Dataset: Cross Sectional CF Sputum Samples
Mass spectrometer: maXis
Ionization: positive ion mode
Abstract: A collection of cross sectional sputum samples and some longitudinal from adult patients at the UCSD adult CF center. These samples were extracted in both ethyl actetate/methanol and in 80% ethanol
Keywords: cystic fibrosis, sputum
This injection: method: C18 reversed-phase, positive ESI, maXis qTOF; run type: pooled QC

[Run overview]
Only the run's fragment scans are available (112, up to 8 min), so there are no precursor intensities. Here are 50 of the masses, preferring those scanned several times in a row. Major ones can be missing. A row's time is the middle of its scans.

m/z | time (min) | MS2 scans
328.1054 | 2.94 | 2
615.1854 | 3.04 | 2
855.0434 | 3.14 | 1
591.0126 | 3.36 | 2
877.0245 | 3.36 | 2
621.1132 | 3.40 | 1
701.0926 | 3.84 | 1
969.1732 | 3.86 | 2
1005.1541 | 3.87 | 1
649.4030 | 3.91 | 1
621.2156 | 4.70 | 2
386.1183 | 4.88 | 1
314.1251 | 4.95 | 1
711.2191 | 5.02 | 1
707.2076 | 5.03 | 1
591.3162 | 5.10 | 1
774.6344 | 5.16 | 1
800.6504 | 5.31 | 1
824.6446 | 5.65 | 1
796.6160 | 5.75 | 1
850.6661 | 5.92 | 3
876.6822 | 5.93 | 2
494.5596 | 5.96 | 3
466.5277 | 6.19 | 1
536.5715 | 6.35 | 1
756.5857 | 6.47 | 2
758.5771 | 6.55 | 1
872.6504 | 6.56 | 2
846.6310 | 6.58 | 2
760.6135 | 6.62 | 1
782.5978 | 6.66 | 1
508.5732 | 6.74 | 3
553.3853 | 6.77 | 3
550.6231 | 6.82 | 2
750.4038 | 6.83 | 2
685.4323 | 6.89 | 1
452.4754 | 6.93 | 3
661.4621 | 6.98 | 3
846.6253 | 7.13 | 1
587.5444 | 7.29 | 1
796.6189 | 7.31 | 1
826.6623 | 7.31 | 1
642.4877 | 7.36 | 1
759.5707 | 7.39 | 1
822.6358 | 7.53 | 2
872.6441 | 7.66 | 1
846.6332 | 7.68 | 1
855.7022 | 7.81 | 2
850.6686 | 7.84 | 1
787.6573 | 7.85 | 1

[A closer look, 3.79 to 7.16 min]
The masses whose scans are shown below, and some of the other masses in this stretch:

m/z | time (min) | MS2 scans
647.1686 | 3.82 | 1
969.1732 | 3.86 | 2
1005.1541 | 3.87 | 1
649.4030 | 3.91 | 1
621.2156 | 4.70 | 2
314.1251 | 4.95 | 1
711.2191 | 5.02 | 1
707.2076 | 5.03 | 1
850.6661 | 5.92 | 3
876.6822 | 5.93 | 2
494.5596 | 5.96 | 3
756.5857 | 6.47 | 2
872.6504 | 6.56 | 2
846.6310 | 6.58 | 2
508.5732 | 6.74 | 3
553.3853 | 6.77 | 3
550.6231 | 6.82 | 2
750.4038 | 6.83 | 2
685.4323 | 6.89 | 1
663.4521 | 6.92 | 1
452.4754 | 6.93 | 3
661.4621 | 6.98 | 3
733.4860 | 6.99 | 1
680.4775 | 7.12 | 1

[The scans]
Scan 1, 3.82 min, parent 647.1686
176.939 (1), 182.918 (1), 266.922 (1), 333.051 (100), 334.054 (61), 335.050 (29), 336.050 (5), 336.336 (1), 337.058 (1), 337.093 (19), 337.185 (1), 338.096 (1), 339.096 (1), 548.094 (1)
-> Formula candidates: C27H32N2NaO15+, score 0.08.

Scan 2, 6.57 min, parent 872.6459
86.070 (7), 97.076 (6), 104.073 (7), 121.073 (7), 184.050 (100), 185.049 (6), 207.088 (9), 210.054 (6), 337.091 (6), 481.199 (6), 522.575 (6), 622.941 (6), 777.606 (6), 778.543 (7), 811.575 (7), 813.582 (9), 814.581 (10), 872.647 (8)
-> No annotation.

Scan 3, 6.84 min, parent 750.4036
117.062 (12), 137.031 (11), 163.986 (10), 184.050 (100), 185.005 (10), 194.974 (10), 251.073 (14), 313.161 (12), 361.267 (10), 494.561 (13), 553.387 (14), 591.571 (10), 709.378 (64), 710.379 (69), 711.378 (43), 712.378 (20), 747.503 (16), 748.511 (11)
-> Formula candidates: C37H61NNaO13+, score 0.08.

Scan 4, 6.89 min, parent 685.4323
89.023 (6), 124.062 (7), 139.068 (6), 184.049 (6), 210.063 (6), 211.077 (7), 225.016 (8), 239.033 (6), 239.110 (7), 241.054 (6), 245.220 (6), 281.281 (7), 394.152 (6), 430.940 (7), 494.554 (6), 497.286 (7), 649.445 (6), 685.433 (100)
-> Composition C42H63NaO4P+; not identified further. Another ion of the same compound would help confirm this.

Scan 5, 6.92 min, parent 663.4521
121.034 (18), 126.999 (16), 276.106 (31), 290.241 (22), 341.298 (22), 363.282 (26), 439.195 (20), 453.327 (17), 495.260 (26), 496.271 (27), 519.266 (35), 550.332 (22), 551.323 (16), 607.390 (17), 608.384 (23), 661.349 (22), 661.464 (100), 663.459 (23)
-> Composition C42H64O4P+; not identified further. This scan alone may not settle the call. Some main peaks are unassigned, so the spectrum may be mixed.

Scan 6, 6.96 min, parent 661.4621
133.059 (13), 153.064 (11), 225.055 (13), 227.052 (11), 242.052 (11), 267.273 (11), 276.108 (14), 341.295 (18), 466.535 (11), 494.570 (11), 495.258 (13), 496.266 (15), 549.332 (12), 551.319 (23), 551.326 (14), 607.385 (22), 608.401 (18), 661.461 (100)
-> Best ion formula, uncertain: C37H66NaO8+. The call may need more than this one scan. Some main peaks are unassigned, so the spectrum may be mixed.

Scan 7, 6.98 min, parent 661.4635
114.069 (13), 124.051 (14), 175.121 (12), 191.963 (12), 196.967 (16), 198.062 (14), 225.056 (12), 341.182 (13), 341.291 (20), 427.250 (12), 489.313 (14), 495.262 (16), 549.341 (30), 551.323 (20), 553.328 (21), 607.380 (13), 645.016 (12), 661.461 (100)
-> Best ion formula, uncertain: C37H66NaO8+. The call may need more than this one scan. Some main peaks are unassigned, so the spectrum may be mixed.

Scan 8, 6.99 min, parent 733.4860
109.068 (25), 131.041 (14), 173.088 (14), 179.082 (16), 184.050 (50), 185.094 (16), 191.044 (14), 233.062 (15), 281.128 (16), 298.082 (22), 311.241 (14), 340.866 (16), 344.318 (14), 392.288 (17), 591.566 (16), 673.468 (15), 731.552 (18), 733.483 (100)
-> Neutral losses: C2H4O2 to 673.468.

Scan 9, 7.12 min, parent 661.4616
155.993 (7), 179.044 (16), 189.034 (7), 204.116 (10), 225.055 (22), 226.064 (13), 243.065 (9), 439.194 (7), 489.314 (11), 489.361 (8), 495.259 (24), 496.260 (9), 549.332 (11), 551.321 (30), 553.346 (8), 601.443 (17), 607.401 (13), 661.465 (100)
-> Best ion formula, uncertain: C37H66NaO8+. The call may need more than this one scan.

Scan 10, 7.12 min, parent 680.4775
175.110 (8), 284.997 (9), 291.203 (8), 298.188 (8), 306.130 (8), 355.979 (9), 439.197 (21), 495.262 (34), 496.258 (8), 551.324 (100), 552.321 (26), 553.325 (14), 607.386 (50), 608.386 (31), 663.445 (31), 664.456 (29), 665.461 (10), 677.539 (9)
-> Best ion formula, uncertain: C42H67NO4P+. This scan alone may not settle the call.

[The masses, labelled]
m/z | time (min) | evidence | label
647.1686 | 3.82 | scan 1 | not assigned
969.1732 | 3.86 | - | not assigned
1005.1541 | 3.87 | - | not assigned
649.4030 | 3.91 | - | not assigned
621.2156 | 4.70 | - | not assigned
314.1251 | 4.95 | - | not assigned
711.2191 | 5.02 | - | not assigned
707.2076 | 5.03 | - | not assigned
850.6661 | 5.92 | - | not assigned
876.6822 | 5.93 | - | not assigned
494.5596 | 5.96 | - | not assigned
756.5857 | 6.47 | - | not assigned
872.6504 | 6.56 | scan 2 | not assigned
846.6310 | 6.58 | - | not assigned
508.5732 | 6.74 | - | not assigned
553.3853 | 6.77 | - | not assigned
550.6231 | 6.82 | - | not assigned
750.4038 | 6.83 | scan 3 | not assigned
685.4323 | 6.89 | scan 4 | probably C42H63NaO4P+
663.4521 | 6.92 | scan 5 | probably C42H64O4P+ (the spectrum may be mixed)
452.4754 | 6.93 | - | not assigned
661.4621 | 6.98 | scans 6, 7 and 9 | tentatively C37H66NaO8+ (the spectrum may be mixed)
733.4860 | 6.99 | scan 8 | not assigned
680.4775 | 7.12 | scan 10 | tentatively C42H67NO4P+